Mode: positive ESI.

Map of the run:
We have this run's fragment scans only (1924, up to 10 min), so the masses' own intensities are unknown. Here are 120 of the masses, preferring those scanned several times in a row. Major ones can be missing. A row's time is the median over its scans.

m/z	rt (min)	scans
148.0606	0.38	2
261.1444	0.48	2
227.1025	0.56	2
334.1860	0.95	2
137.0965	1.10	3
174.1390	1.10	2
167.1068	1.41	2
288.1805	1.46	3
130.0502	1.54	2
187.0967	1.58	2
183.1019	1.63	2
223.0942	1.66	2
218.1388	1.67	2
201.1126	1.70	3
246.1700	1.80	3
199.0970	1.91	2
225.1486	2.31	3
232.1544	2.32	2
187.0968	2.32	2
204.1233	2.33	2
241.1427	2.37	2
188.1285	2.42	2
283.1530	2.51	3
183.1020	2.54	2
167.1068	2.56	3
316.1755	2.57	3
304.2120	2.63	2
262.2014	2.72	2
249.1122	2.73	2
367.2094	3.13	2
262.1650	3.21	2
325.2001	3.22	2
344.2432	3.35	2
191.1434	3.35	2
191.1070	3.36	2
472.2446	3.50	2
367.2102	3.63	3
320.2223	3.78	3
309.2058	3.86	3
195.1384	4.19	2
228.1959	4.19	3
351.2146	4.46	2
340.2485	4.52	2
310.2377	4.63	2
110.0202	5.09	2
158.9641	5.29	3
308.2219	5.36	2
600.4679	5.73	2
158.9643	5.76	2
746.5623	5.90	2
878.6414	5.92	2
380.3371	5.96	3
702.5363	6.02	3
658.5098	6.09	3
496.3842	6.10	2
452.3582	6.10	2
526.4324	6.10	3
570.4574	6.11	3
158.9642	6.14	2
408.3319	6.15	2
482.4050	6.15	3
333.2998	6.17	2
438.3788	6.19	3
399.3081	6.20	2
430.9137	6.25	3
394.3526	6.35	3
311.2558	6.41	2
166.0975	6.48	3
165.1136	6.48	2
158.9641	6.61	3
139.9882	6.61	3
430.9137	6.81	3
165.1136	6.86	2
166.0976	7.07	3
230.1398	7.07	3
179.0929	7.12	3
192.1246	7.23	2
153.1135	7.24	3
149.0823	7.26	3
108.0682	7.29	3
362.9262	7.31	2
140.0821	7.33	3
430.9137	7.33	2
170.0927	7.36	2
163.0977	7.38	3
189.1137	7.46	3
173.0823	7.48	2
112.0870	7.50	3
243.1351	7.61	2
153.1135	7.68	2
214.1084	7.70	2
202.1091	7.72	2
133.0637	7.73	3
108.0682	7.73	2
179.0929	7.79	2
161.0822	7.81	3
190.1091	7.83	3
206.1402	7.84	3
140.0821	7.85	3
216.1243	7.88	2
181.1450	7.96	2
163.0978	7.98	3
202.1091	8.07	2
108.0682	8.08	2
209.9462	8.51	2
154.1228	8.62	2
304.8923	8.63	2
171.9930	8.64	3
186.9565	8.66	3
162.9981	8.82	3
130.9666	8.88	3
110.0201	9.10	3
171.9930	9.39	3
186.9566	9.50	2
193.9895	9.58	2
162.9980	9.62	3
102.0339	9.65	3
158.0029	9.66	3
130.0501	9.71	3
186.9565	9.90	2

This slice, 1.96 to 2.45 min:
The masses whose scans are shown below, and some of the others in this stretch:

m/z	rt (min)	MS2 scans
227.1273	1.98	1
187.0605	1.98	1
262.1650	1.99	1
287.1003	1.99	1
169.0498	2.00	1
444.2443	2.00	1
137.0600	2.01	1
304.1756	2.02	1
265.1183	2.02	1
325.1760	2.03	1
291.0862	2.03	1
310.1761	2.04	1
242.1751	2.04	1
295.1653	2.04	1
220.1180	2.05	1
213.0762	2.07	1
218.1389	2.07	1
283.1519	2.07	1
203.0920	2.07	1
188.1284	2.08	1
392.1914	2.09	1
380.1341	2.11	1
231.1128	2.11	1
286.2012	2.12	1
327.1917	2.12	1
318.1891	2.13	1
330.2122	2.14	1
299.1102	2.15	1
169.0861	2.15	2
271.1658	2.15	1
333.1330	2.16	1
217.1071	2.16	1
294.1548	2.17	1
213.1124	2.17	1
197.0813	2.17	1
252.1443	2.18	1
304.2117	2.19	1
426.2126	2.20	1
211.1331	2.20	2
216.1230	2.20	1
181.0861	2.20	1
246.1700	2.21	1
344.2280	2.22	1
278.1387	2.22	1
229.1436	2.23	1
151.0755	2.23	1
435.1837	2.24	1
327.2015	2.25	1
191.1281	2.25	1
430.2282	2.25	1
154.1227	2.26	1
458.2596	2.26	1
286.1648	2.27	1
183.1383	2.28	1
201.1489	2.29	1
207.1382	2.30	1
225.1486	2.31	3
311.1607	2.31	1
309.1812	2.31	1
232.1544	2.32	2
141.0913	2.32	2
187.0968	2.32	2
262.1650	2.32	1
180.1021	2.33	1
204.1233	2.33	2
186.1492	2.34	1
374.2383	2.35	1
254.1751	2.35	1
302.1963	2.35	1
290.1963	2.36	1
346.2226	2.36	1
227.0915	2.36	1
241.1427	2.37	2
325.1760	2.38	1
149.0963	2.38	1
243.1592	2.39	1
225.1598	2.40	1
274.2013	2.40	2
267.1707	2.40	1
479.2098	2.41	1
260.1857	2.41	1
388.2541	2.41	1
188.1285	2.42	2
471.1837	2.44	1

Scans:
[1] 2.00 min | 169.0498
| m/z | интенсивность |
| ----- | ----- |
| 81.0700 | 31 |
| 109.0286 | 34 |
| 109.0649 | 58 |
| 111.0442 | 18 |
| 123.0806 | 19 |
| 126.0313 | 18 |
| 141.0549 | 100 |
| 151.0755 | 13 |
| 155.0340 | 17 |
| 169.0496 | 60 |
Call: C8H9O4+; most likely C8H8O4 as [M+H]+. No structure assigned. Estimated probability 0.95.
Possible structures for C8H8O4 [M+H]+ (probability): 2,6-Dimethoxyquinone, COC1=CC(=O)C=C(OC)C1=O 18%; 2,5-Dimethoxy-1,4-benzoquinone, COC1=CC(=O)C(OC)=CC1=O 14%; 4,5-dimethoxycyclohexa-3,5-diene-1,2-dione, COC1=CC(=O)C(=O)C=C1OC 5%; 3,5-dimethoxycyclohexa-3,5-diene-1,2-dione, COC1=CC(=O)C(=O)C(OC)=C1 4%; something else 59%
Peaks: 81.0700 C6H9+ (C2O4 lost); 109.0286 C6H5O2+ (C2H4O2 lost); 111.0442 C6H7O2+ (C2H2O2 lost); 126.0313 C6H6O3+•; 141.0549 C7H9O3+ (CO lost); 155.0340 C7H7O4+ (CH2 lost); 169.0496 C8H9O4+ precursor

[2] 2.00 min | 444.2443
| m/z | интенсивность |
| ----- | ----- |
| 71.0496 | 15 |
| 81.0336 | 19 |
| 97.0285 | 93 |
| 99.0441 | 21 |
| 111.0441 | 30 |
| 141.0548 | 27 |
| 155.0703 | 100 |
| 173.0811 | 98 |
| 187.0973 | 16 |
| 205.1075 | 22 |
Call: C18H38NO11+; most likely C18H34O11 as [M+NH4]+. No structure assigned. Estimated probability 0.94.
Possible structures for C18H34O11 [M+NH4]+ (probability): COCC1OC(OC2C(COC)OC(O)C(OC)C2OC)C(OC)C(OC)C1O 27%; COCC1OC(OC2C(CO)OC(O)C(OC)C2OC)C(OC)C(OC)C1OC 6%; something else 67%
Peaks: 71.0496 C4H7O+; 81.0336 C5H5O+; 97.0285 C5H5O2+; 99.0441 C5H7O2+; 111.0441 C6H7O2+; 141.0548 C7H9O3+; 155.0703 C8H11O3+; 173.0811 C8H13O4+; 187.0973 C9H15O4+; 205.1075 C9H17O5+

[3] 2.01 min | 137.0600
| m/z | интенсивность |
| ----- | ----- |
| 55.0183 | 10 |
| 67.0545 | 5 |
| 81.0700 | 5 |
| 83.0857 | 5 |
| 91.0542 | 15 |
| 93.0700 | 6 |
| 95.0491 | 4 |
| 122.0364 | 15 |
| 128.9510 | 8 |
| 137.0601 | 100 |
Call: The ion is C8H9O2+. Estimated probability 0.98.
Peaks: 55.0183 C3H3O+ (C5H6O lost); 67.0545 C5H7+ (C3H2O2 lost); 81.0700 C6H9+ (C2O2 lost); 91.0542 C7H7+ (CH2O2 lost); 93.0700 C7H9+ (CO2 lost); 95.0491 C6H7O+ (C2H2O lost); 122.0364 C7H6O2+•; 137.0601 C8H9O2+ precursor

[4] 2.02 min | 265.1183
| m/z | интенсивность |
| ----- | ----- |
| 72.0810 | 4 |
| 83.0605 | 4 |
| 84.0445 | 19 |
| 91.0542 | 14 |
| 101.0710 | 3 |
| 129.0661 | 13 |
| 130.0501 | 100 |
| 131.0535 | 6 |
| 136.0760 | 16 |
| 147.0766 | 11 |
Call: Phenylacetylglutamine, C13H16N2O4, [M+H]+, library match (level 2). SMILES NC(=O)CCC(NC(=O)Cc1ccccc1)C(=O)O.
Peaks: 83.0605 C4H7N2+; 84.0445 C4H6NO+; 91.0542 C7H7+ benzyl/tropylium; 101.0710 C4H9N2O+; 129.0661 C5H9N2O2+; 130.0501 C5H8NO3+ (piece *C(CCC(N)=O)C(=O)O); 136.0760 C8H10NO+ (piece *NC(=O)Cc1ccccc1); 147.0766 C5H11N2O3+ (piece *NC(CCC(N)=O)C(=O)O)

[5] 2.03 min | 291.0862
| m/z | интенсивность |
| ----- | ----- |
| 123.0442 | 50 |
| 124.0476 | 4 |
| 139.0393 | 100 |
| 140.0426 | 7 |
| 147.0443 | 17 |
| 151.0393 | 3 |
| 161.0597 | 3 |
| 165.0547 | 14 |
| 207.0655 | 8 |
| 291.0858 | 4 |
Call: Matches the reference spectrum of epicatechin. Formula C15H14O6, ion [M+H]+, structure Oc1cc(O)c2c(c1)OC(c1ccc(O)c(O)c1)C(O)C2. The isomer 3`,4,4`,5,7-Pentahydroxyflavan (Oc1cc(O)c2c(c1)OC(c1ccc(O)c(O)c1)CC2O) fits about as well.
Peaks: 123.0442 C7H7O2+; 139.0393 C7H7O3+; 147.0443 C9H7O2+; 151.0393 C8H7O3+; 161.0597 C10H9O2+; 165.0547 C9H9O3+; 207.0655 C11H11O4+ (C4H4O2 lost); 291.0858 C15H15O6+ precursor

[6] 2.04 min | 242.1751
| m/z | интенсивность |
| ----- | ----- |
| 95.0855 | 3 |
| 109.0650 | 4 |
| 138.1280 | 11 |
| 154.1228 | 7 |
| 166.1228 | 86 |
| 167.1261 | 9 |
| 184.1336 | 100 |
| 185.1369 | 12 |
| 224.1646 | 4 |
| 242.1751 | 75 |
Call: C13H24NO3+; most likely C13H23NO3 as [M+H]+. No structure assigned. Estimated probability 0.97.
Peaks: 109.0650 C7H9O+; 138.1280 C9H16N+; 154.1228 C9H16NO+ (C4H8O2 lost); 166.1228 C10H16NO+ (C3H8O2 lost); 184.1336 C10H18NO2+ (C3H6O lost); 224.1646 C13H22NO2+ (H2O lost); 242.1751 C13H24NO3+ precursor

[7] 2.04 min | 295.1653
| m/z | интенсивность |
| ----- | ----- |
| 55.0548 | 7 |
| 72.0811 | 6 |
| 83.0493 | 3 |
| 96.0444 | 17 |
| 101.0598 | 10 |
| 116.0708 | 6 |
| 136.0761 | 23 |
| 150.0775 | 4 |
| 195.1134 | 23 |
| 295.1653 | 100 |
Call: C15H23N2O4+; most likely C15H22N2O4 as [M+H]+. No structure assigned. Estimated probability 0.84.
Peaks: 55.0548 C4H7+; 72.0811 C4H10N+; 83.0493 C5H7O+; 96.0444 C5H6NO+; 101.0598 C5H9O2+; 116.0708 C5H10NO2+; 136.0761 C8H10NO+; 195.1134 C10H15N2O2+; 295.1653 C15H23N2O4+ precursor

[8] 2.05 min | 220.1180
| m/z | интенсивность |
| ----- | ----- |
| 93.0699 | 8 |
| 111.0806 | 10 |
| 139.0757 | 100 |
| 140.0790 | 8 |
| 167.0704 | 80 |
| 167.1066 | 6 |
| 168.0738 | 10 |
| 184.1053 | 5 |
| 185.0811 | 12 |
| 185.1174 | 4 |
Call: C9H18NO5+; most likely C9H14O5 as [M+NH4]+. No structure assigned. Estimated probability 0.97.
Possible structures for C9H14O5 [M+NH4]+ (probability): 4-oxononanedioic acid, O=C(O)CCCCC(=O)CCC(=O)O 10%; 5-oxononanedioic acid, O=C(O)CCCC(=O)CCCC(=O)O 5%; something else 85%
Peaks: 93.0699 C7H9+; 111.0806 C7H11O+; 139.0757 C8H11O2+; 167.0704 C9H11O3+ (2 H2O + NH3 lost); 185.0811 C9H13O4+ (H2O + NH3 lost)

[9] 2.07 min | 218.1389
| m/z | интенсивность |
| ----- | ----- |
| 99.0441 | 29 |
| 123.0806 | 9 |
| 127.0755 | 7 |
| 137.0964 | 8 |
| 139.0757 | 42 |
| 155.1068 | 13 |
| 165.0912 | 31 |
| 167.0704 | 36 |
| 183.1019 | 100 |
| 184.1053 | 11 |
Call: The ion is C10H20NO4+. Estimated probability 1.00.
Peaks: 99.0441 C5H7O2+; 123.0806 C8H11O+; 127.0755 C7H11O2+ (C3H9NO2 lost); 137.0964 C9H13O+; 139.0757 C8H11O2+; 155.1068 C9H15O2+ (CH5NO2 lost); 165.0912 C10H13O2+ (2 H2O + NH3 lost); 183.1019 C10H15O3+ (H2O + NH3 lost)

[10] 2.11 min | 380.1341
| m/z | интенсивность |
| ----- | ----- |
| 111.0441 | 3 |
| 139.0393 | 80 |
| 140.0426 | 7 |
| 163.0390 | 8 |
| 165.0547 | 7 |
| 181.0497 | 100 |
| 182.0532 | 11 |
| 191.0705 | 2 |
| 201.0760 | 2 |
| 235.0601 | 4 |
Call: C18H22NO8+; most likely C18H18O8 as [M+NH4]+. No structure assigned. Estimated probability 0.99.
Peaks: 139.0393 C7H7O3+; 163.0390 C9H7O3+; 165.0547 C9H9O3+; 181.0497 C9H9O4+

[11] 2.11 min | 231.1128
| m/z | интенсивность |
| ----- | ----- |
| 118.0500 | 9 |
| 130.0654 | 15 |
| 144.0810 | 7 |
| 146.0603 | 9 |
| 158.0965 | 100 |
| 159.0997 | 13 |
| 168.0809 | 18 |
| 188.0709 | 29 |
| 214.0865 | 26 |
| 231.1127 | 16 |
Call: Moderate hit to Tetrahydroharman-3-carboxylic acid, OC(=O)C1Cc2c([nH]c3ccccc23)C(C)N1; C13H14N2O2 as [M+H]+. The formula is firmer than the structure.
Peaks: 130.0654 C9H8N+; 144.0810 C10H10N+ (C3H5NO2 lost); 146.0603 C9H8NO+ (C4H7NO lost); 158.0965 C11H12N+ (C2H3NO2 lost); 168.0809 C12H10N+ (CH5NO2 lost); 188.0709 C11H10NO2+ (C2H5N lost); 214.0865 C13H12NO2+ (NH3 lost); 231.1127 C13H15N2O2+ precursor

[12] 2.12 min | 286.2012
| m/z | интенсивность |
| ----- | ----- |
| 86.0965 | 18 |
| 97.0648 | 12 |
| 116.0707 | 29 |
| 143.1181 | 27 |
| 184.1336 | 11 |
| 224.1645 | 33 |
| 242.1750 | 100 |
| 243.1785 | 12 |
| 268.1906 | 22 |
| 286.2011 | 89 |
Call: Tentative composition C15H28NO4+. Estimated probability 0.76.
Peaks: 86.0965 C5H12N+; 97.0648 C6H9O+; 116.0707 C5H10NO2+; 184.1336 C10H18NO2+; 224.1645 C13H22NO2+ (C2H6O2 lost); 242.1750 C13H24NO3+ (C2H4O lost); 268.1906 C15H26NO3+ (H2O lost); 286.2011 C15H28NO4+ precursor

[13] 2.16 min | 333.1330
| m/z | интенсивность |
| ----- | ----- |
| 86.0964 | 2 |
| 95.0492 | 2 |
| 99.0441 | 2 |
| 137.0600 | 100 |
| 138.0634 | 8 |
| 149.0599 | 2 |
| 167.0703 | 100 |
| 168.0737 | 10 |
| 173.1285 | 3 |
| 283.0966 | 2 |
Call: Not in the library, but it fragments like Epiafzelechin Trimethyl Ether (COc1ccc(C2Oc3cc(OC)cc(OC)c3CC2O)cc1) offset by +15.9949 = +O. 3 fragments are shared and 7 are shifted. That gives C18H20O6 ([M+H]+). Reads as an extra oxygen (hydroxylated or oxidized form). Treat the relationship as a lead only.
Peaks: 95.0492 C6H7O+; 137.0600 C8H9O2+; 167.0703 C9H11O3+

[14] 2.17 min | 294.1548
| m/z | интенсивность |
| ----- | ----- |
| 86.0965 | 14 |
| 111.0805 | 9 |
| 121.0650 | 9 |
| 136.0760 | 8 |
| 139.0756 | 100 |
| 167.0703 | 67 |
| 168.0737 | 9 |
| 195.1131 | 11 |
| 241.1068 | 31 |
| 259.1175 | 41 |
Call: C12H24NO7+; most likely C12H20O7 as [M+NH4]+. No structure assigned. Estimated probability 0.97.
Peaks: 111.0805 C7H11O+; 121.0650 C8H9O+; 139.0756 C8H11O2+; 167.0703 C9H11O3+; 241.1068 C12H17O5+ (2 H2O + NH3 lost); 259.1175 C12H19O6+ (H2O + NH3 lost)

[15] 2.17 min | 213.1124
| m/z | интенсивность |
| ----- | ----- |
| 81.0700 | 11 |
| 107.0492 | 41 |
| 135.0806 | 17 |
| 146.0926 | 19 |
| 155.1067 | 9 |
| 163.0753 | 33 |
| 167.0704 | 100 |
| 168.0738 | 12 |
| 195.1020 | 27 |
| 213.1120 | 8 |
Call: The ion is C11H17O4+. Estimated probability 1.00. Likely class: Phenols.
Peaks: 81.0700 C6H9+; 107.0492 C7H7O+; 135.0806 C9H11O+ (C2H6O3 lost); 155.1067 C9H15O2+ (C2H2O2 lost); 163.0753 C10H11O2+; 167.0704 C9H11O3+ (C2H6O lost); 195.1020 C11H15O3+ (H2O lost); 213.1120 C11H17O4+ precursor

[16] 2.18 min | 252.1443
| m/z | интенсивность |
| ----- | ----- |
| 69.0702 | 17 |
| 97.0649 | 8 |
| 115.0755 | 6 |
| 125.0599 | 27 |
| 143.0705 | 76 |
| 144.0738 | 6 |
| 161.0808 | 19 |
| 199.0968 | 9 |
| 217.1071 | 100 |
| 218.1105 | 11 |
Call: The ion is C10H22NO6+. Estimated probability 1.00.
Peaks: 69.0702 C5H9+; 97.0649 C6H9O+; 115.0755 C6H11O2+; 125.0599 C7H9O2+; 143.0705 C7H11O3+; 161.0808 C7H13O4+ (C3H9NO2 lost); 199.0968 C10H15O4+ (2 H2O + NH3 lost); 217.1071 C10H17O5+ (H2O + NH3 lost)

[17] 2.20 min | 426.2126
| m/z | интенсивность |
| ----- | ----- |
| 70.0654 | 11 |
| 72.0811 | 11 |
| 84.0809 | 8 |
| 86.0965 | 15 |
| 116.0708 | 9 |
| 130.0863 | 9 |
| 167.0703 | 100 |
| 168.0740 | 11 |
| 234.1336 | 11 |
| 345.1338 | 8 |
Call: C21H32NO8+; most likely C21H28O8 as [M+NH4]+. No structure assigned. Estimated probability 0.95.
Peaks: 167.0703 C9H11O3+; 234.1336 C10H20NO5+; 345.1338 C19H21O6+

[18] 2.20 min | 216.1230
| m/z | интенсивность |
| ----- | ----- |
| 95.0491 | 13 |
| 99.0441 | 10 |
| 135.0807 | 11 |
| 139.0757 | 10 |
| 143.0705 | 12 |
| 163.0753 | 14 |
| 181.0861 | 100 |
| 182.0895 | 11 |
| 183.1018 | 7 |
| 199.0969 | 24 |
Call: C10H18NO4+; most likely C10H14O4 as [M+NH4]+. No structure assigned. Estimated probability 0.99.
Possible structures for C10H14O4 [M+NH4]+ (probability): 1-(2-methyl-5-oxooxolan-2-yl)pentane-1,4-dione, CC(=O)CCC(=O)C1(C)CCC(=O)O1 16%; 5-methyl-5-[(5-oxooxolan-2-yl)methyl]oxolan-2-one, CC1(CC2CCC(=O)O2)CCC(=O)O1 3%; something else 81%
Peaks: 95.0491 C6H7O+; 99.0441 C5H7O2+; 135.0807 C9H11O+; 139.0757 C8H11O2+ (C2H7NO2 lost); 143.0705 C7H11O3+ (C3H7NO lost); 163.0753 C10H11O2+ (2 H2O + NH3 lost); 181.0861 C10H13O3+ (H2O + NH3 lost); 199.0969 C10H15O4+ (NH3 lost)

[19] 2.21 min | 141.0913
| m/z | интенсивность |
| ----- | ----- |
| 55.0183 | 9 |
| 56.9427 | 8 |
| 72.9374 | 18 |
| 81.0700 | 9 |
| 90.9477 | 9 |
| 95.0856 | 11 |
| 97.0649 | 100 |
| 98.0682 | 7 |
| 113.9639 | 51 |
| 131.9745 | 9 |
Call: The ion is C8H13O2+. Estimated probability 1.00.
Possible structures for C8H12O2 [M+H]+ (probability): ethenyl hex-2-enoate, C=COC(=O)C=CCCC 23%; 6-ethenoxyhex-1-en-3-one, C=COCCCC(=O)C=C 7%; CCCC=CC(=O)CC=O (in silico) 5%; 5-oxooct-6-enal, CC=CC(=O)CCCC=O 4%; ethenyl 4-methylpent-2-enoate, C=COC(=O)C=CC(C)C 4%; something else 57%
Peaks: 55.0183 C3H3O+ (C5H10O lost); 81.0700 C6H9+ (C2H4O2 lost); 95.0856 C7H11+ (CH2O2 lost); 97.0649 C6H9O+ (C2H4O lost)

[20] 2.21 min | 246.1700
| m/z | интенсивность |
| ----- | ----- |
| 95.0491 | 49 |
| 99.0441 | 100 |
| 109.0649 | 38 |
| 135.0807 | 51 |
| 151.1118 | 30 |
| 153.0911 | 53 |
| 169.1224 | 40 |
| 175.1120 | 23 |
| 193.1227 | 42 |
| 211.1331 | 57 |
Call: The ion is C12H24NO4+. Estimated probability 1.00.
Peaks: 95.0491 C6H7O+; 99.0441 C5H7O2+; 109.0649 C7H9O+; 135.0807 C9H11O+; 151.1118 C10H15O+; 153.0911 C9H13O2+; 169.1224 C10H17O2+ (C2H7NO2 lost); 175.1120 C12H15O+; 193.1227 C12H17O2+ (2 H2O + NH3 lost); 211.1331 C12H19O3+ (H2O + NH3 lost)

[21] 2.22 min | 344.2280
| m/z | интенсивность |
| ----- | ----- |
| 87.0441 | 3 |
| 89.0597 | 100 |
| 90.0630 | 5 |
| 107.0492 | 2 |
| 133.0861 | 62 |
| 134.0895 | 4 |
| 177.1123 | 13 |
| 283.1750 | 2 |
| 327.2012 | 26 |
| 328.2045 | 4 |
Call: heptaethylene glycol, OCCOCCOCCOCCOCCOCCOCCO; C14H30O8, [M+NH4]+. No standard was run. Estimated probability 0.96.
Possible structures for C14H30O8 [M+NH4]+ (probability): heptaethylene glycol, OCCOCCOCCOCCOCCOCCOCCO 96%; something else 4%
Peaks: 89.0597 C4H9O2+ (piece *CCOCCO); 133.0861 C6H13O3+ (piece *CCOCCOCCO); 177.1123 C8H17O4+ (piece *CCOCCOCCOCCO); 327.2012 C14H31O8+ (NH3 lost)

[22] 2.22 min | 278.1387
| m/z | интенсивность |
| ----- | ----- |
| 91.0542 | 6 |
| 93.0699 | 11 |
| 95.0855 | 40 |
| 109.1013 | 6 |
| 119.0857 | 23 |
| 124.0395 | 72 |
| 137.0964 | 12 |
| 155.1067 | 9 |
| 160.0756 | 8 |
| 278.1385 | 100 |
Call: The ion is C15H20NO4+. Estimated probability 0.95.
Peaks: 91.0542 C7H7+; 93.0699 C7H9+; 95.0855 C7H11+; 109.1013 C8H13+; 119.0857 C9H11+; 124.0395 C6H6NO2+; 137.0964 C9H13O+; 155.1067 C9H15O2+; 160.0756 C10H10NO+; 278.1385 C15H20NO4+ precursor

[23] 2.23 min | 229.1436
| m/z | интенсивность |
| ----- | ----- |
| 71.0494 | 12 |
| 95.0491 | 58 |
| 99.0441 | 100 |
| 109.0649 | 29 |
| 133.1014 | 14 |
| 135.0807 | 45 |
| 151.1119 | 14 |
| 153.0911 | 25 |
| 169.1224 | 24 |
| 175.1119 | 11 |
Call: C12H21O4+; most likely C12H20O4 as [M+H]+. No structure assigned. Estimated probability 0.96.
Peaks: 71.0494 C4H7O+; 95.0491 C6H7O+; 99.0441 C5H7O2+; 109.0649 C7H9O+; 133.1014 C10H13+; 135.0807 C9H11O+; 151.1119 C10H15O+ (C2H6O3 lost); 153.0911 C9H13O2+ (C3H8O2 lost); 169.1224 C10H17O2+ (C2H4O2 lost); 175.1119 C12H15O+ (3 H2O lost)

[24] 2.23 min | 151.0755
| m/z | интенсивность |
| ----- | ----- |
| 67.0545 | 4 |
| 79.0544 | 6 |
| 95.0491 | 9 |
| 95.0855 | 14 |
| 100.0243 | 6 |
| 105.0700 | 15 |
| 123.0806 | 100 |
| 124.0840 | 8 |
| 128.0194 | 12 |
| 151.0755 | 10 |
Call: The ion is C9H11O2+. Estimated probability 1.00.
Peaks: 67.0545 C5H7+ (C4H4O2 lost); 79.0544 C6H7+ (C3H4O2 lost); 95.0491 C6H7O+ (C3H4O lost); 95.0855 C7H11+ (C2O2 lost); 105.0700 C8H9+ (CH2O2 lost); 123.0806 C8H11O+ (CO lost); 151.0755 C9H11O2+ precursor

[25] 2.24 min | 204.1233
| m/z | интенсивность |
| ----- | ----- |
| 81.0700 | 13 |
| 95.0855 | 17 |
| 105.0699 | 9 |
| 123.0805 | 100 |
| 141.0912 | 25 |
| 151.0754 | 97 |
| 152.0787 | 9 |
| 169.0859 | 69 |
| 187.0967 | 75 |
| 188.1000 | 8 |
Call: The ion is C9H18NO4+. Estimated probability 1.00.
Peaks: 81.0700 C6H9+; 95.0855 C7H11+; 105.0699 C8H9+; 123.0805 C8H11O+; 141.0912 C8H13O2+ (CH5NO2 lost); 151.0754 C9H11O2+ (2 H2O + NH3 lost); 169.0859 C9H13O3+ (H2O + NH3 lost); 187.0967 C9H15O4+ (NH3 lost)

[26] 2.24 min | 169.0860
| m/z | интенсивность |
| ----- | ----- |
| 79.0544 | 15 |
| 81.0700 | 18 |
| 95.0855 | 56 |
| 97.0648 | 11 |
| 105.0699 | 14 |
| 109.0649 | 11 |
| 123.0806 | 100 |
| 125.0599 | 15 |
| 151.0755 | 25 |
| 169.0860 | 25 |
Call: The ion is C9H13O3+. Estimated probability 1.00.
Peaks: 79.0544 C6H7+ (C3H6O3 lost); 81.0700 C6H9+ (C3H4O3 lost); 95.0855 C7H11+ (C2H2O3 lost); 97.0648 C6H9O+ (C3H4O2 lost); 105.0699 C8H9+ (CH2O2 + H2O lost); 109.0649 C7H9O+ (C2H4O2 lost); 123.0806 C8H11O+ (CH2O2 lost); 125.0599 C7H9O2+ (C2H4O lost); 151.0755 C9H11O2+ (H2O lost); 169.0860 C9H13O3+ precursor

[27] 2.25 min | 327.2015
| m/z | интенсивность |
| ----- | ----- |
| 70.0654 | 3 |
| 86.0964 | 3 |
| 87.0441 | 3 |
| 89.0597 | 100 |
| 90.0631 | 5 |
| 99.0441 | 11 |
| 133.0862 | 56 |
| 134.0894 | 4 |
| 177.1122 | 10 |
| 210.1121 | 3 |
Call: Appears at about the same time as scan 21, and the two masses fit one molecule, C14H30O8, as [M+NH4]+ there and [M+H]+ here. heptaethylene glycol, OCCOCCOCCOCCOCCOCCOCCO; C14H30O8, [M+H]+. No standard was run. Estimated probability 0.99. Likely class: Organooxygen compounds.
Possible structures for C14H30O8 [M+H]+ (probability): heptaethylene glycol, OCCOCCOCCOCCOCCOCCOCCO 99%; something else 1%
Peaks: 89.0597 C4H9O2+ (piece *CCOCCO); 99.0441 C5H7O2+; 133.0862 C6H13O3+ (piece *CCOCCOCCO); 177.1122 C8H17O4+ (piece *CCOCCOCCOCCO)

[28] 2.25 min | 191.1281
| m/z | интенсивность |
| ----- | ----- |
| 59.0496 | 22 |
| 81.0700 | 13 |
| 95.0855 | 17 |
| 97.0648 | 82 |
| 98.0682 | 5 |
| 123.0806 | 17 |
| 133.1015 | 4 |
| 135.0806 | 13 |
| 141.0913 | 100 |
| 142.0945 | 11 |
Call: C9H19O4+; most likely C9H18O4 as [M+H]+. No structure assigned. Estimated probability 0.96.
Possible structures for C9H18O4 [M+H]+ (probability): 2-(methoxymethyl)-4,6-dimethyloxane-3,5-diol, COCC1OC(C)C(O)C(C)C1O 4%; methyl (6S)-6,8-dihydroxyoctanoate, COC(=O)CCCCC(O)CCO 4%; 2-(methoxymethyl)-5,6-dimethyloxane-3,4-diol, COCC1OC(C)C(C)C(O)C1O 4%; something else 88%
Peaks: 59.0496 C3H7O+; 81.0700 C6H9+; 95.0855 C7H11+; 97.0648 C6H9O+; 123.0806 C8H11O+; 141.0913 C8H13O2+

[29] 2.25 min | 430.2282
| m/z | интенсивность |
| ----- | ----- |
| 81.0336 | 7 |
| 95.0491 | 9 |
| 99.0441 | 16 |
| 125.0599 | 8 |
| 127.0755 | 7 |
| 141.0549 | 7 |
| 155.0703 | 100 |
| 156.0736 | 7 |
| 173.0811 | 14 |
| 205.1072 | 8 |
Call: C17H36NO11+; most likely C17H32O11 as [M+NH4]+. No structure assigned. Estimated probability 0.94.
Peaks: 81.0336 C5H5O+; 95.0491 C6H7O+; 99.0441 C5H7O2+; 125.0599 C7H9O2+; 127.0755 C7H11O2+; 141.0549 C7H9O3+; 155.0703 C8H11O3+; 173.0811 C8H13O4+; 205.1072 C9H17O5+

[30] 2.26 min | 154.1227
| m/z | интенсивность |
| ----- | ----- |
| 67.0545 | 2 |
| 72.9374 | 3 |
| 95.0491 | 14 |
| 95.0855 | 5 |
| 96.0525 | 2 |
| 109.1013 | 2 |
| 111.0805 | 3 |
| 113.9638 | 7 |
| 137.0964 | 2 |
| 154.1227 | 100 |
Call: The ion is C9H16NO+. Estimated probability 0.99.
Peaks: 67.0545 C5H7+ (C4H9NO lost); 95.0491 C6H7O+ (C3H9N lost); 95.0855 C7H11+ (C2H5NO lost); 109.1013 C8H13+ (CH3NO lost); 111.0805 C7H11O+ (C2H5N lost); 137.0964 C9H13O+ (NH3 lost); 154.1227 C9H16NO+ precursor

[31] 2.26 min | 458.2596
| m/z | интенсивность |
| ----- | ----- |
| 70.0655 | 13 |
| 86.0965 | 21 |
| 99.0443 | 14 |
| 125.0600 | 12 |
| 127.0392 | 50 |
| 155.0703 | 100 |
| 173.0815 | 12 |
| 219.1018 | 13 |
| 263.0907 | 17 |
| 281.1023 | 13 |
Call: The ion is C19H40NO11+. Estimated probability 0.97.
Peaks: 99.0443 C5H7O2+; 125.0600 C7H9O2+; 127.0392 C6H7O3+; 155.0703 C8H11O3+; 173.0815 C8H13O4+; 219.1018 C13H15O3+

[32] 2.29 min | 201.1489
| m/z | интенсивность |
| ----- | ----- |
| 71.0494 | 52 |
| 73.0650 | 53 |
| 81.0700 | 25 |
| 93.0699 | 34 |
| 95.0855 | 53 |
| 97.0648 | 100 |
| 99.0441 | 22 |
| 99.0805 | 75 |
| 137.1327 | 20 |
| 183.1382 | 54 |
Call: The ion is C11H21O3+. Estimated probability 1.00.
Peaks: 71.0494 C4H7O+; 73.0650 C4H9O+; 81.0700 C6H9+; 93.0699 C7H9+; 95.0855 C7H11+; 97.0648 C6H9O+; 99.0441 C5H7O2+; 99.0805 C6H11O+; 137.1327 C10H17+ (CH2O2 + H2O lost); 183.1382 C11H19O2+ (H2O lost)

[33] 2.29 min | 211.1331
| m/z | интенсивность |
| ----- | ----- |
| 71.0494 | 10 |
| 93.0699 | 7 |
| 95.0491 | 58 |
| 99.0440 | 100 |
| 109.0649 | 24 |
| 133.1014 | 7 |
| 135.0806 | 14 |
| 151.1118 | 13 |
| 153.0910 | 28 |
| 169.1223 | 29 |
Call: Appears at about the same time as scan 23, and the two masses fit one molecule, C12H20O4, as [M+H]+ there and [M+H-H2O]+ here. So this ion is probably C12H19O3+.
Peaks: 71.0494 C4H7O+; 93.0699 C7H9+; 95.0491 C6H7O+; 99.0440 C5H7O2+; 109.0649 C7H9O+; 133.1014 C10H13+ (C2H6O3 lost); 135.0806 C9H11O+ (C3H8O2 lost); 151.1118 C10H15O+ (C2H4O2 lost); 153.0910 C9H13O2+ (C3H6O lost); 169.1223 C10H17O2+ (C2H2O lost)

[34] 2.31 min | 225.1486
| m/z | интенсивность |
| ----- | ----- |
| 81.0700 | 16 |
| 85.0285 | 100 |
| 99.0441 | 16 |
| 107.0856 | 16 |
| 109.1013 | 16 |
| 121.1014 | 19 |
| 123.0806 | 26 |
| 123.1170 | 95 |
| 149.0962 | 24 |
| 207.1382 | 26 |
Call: The ion is C13H21O3+. Estimated probability 1.00.
Peaks: 81.0700 C6H9+; 85.0285 C4H5O2+; 99.0441 C5H7O2+; 107.0856 C8H11+; 109.1013 C8H13+; 121.1014 C9H13+; 123.0806 C8H11O+; 123.1170 C9H15+; 149.0962 C10H13O+ (C3H8O2 lost); 207.1382 C13H19O2+ (H2O lost)

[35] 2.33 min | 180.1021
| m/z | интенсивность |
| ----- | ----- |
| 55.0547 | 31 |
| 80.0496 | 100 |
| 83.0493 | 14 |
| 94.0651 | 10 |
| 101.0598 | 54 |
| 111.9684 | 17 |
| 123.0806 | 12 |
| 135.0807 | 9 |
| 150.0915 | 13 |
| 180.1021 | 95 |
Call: The ion is C10H14NO2+. Estimated probability 0.99.
Possible structures for C10H14NO2 [M]+ (probability): carboxybutylpyridinium, O=C(O)CCCC[n+]1ccccc1 16%; something else 84%
Peaks: 55.0547 C4H7+; 80.0496 C5H6N+; 83.0493 C5H7O+ (C5H7NO lost); 94.0651 C6H8N+ (C4H6O2 lost); 101.0598 C5H9O2+ (C5H5N lost); 123.0806 C8H11O+ (C2H3NO lost); 135.0807 C9H11O+ (CH3NO lost); 150.0915 C9H12NO+ (CH2O lost); 180.1021 C10H14NO2+ precursor

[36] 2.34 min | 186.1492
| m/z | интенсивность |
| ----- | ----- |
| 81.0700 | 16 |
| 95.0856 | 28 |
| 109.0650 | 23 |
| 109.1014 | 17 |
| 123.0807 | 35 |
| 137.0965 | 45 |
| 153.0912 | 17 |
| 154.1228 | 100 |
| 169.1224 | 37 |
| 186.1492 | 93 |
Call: [M+H]+ of C10H19NO2; best candidate, uncertain: methyl 2-[1-(aminomethyl)cyclohexyl]acetate, COC(=O)CC1(CN)CCCCC1. Estimated probability 0.69.
Possible structures for C10H19NO2 [M+H]+ (probability): methyl 2-[1-(aminomethyl)cyclohexyl]acetate, COC(=O)CC1(CN)CCCCC1 69%; something else 31%
Peaks: 81.0700 C6H9+; 95.0856 C7H11+ (C3H9NO2 lost); 109.0650 C7H9O+; 109.1014 C8H13+ (C2H7NO2 lost); 123.0807 C8H11O+; 137.0965 C9H13O+; 154.1228 C9H16NO+ (CH4O lost); 169.1224 C10H17O2+ (NH3 lost); 186.1492 C10H20NO2+ precursor

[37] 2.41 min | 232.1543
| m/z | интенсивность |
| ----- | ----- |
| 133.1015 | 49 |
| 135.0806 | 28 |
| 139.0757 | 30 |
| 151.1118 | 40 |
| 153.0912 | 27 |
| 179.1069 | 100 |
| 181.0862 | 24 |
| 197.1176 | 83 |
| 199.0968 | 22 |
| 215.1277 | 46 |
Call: The ion is C11H22NO4+. Estimated probability 1.00.
Peaks: 133.1015 C10H13+; 135.0806 C9H11O+; 139.0757 C8H11O2+; 151.1118 C10H15O+; 153.0912 C9H13O2+; 179.1069 C11H15O2+ (2 H2O + NH3 lost); 197.1176 C11H17O3+ (H2O + NH3 lost); 215.1277 C11H19O4+ (NH3 lost)

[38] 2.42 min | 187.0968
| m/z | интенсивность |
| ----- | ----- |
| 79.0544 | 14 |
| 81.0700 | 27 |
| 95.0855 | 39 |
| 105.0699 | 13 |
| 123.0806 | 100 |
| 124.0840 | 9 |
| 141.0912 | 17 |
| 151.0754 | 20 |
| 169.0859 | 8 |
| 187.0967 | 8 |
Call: The ion is C9H15O4+. Estimated probability 1.00.
Peaks: 79.0544 C6H7+; 81.0700 C6H9+; 95.0855 C7H11+ (C2H4O4 lost); 105.0699 C8H9+; 123.0806 C8H11O+ (CH2O2 + H2O lost); 141.0912 C8H13O2+ (CH2O2 lost); 151.0754 C9H11O2+ (2 H2O lost); 169.0859 C9H13O3+ (H2O lost); 187.0967 C9H15O4+ precursor

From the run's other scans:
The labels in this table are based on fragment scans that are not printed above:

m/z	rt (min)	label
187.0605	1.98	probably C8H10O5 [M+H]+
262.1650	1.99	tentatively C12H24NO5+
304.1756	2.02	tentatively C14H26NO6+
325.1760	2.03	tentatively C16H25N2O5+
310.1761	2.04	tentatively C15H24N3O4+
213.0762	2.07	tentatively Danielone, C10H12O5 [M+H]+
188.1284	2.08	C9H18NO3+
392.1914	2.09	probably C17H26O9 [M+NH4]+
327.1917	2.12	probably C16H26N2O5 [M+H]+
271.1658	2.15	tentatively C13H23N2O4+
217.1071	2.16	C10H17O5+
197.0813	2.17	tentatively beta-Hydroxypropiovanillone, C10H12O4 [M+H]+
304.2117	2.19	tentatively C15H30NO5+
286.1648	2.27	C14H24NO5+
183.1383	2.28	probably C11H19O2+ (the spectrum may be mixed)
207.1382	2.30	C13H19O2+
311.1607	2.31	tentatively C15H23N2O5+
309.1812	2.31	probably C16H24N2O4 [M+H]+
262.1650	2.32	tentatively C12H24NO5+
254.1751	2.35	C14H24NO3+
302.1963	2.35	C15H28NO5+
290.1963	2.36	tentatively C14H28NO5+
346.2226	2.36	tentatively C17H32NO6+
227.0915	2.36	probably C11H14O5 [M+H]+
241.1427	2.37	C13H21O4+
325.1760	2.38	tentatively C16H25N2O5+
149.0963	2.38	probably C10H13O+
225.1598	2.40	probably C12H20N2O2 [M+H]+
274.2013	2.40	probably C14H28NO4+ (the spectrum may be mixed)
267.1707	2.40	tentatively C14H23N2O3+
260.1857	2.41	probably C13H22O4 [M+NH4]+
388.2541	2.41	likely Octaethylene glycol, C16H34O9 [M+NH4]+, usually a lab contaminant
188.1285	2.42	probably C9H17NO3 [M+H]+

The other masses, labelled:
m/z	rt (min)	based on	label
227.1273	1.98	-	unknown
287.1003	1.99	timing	probably [M+Na]+ of the molecule that gives 265.1183 (putatively Phenylacetylglutamine)
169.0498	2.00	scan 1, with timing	probably [M+H-H2O]+ of the molecule that gives 187.0605 (C8H10O5)
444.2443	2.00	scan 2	probably C18H34O11 [M+NH4]+
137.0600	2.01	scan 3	C8H9O2+
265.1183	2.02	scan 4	putatively Phenylacetylglutamine, C13H16N2O4 [M+H]+
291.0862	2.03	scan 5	putatively epicatechin or an isomer, C15H14O6 [M+H]+
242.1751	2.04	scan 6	probably C13H23NO3 [M+H]+
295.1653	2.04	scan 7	probably C15H22N2O4 [M+H]+
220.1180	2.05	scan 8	probably C9H14O5 [M+NH4]+
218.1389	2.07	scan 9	C10H20NO4+
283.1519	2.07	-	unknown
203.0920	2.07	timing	probably [M+H]+ of the molecule that gives 220.1180 (C9H14O5)
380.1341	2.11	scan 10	probably C18H18O8 [M+NH4]+
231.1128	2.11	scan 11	tentatively Tetrahydroharman-3-carboxylic acid or an isomer, C13H14N2O2 [M+H]+
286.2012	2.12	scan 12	tentatively C15H28NO4+
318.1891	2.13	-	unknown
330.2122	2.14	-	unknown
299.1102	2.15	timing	probably [M+Na]+ of the molecule that gives 294.1548 (C12H20O7)
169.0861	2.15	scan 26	C9H13O3+
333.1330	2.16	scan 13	probably C18H20O6 [M+H]+
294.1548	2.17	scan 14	probably C12H20O7 [M+NH4]+
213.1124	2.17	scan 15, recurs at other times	C11H17O4+ (perhaps background, or a peak's tail)
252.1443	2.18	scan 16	C10H22NO6+
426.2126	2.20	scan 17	probably C21H28O8 [M+NH4]+
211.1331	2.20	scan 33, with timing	probably [M+H-H2O]+ of the molecule that gives 229.1436 (C12H20O4)
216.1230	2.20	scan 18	probably C10H14O4 [M+NH4]+
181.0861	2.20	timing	probably [M+H-H2O]+ of the molecule that gives 216.1230 (C10H14O4)
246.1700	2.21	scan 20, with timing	probably [M+NH4]+ of the molecule that gives 229.1436 (C12H20O4)
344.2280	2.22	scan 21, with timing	probably [M+NH4]+ of the molecule that gives 327.2015 (heptaethylene glycol), usually a lab contaminant
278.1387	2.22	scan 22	C15H20NO4+
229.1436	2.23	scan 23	probably C12H20O4 [M+H]+
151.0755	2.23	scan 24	C9H11O2+
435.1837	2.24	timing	probably [M+Na]+ of the molecule that gives 430.2282 (C17H32O11)
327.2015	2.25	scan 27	heptaethylene glycol, C14H30O8 [M+H]+, usually a lab contaminant
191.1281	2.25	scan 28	probably C9H18O4 [M+H]+
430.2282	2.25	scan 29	probably C17H32O11 [M+NH4]+
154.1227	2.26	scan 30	C9H16NO+
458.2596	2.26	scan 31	C19H40NO11+
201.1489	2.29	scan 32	C11H21O3+
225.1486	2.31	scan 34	C13H21O3+
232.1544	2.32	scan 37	C11H22NO4+
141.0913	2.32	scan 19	C8H13O2+
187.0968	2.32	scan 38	C9H15O4+
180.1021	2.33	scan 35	C10H14NO2+
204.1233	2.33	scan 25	C9H18NO4+
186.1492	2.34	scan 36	tentatively methyl 2-[1-(aminomethyl)cyclohexyl]acetate, C10H19NO2 [M+H]+
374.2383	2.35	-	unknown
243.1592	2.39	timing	probably [M+H]+ of the molecule that gives 260.1857 (C13H22O4)
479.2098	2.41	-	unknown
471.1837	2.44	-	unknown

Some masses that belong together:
- At 1.98 min, 2 masses probably come from one molecule, C8H10O5: 187.0605 [M+H]+ and 169.0498 [M+H-H2O]+.
- At 2.02 min, 2 masses probably come from one molecule, putatively Phenylacetylglutamine (C13H16N2O4): 265.1183 [M+H]+ and 287.1003 [M+Na]+.
- At 2.05 min, 2 masses probably come from one molecule, C9H14O5: 220.1180 [M+NH4]+ and 203.0920 [M+H]+.
- At 2.17 min, 2 masses probably come from one molecule, C12H20O7: 294.1548 [M+NH4]+ and 299.1102 [M+Na]+.
- At 2.20 min, 2 masses probably come from one molecule, C10H14O4: 216.1230 [M+NH4]+ and 181.0861 [M+H-H2O]+.
- At 2.23 min, 3 masses probably come from one molecule, C12H20O4: 229.1436 [M+H]+, 246.1700 [M+NH4]+ and 211.1331 [M+H-H2O]+.
- At 2.25 min, 2 masses probably come from one molecule, heptaethylene glycol (C14H30O8), usually a lab contaminant: 327.2015 [M+H]+ and 344.2280 [M+NH4]+.
- At 2.25 min, 2 masses probably come from one molecule, C17H32O11: 430.2282 [M+NH4]+ and 435.1837 [M+Na]+.
- At 2.41 min, 2 masses probably come from one molecule, C13H22O4: 260.1857 [M+NH4]+ and 243.1592 [M+H]+.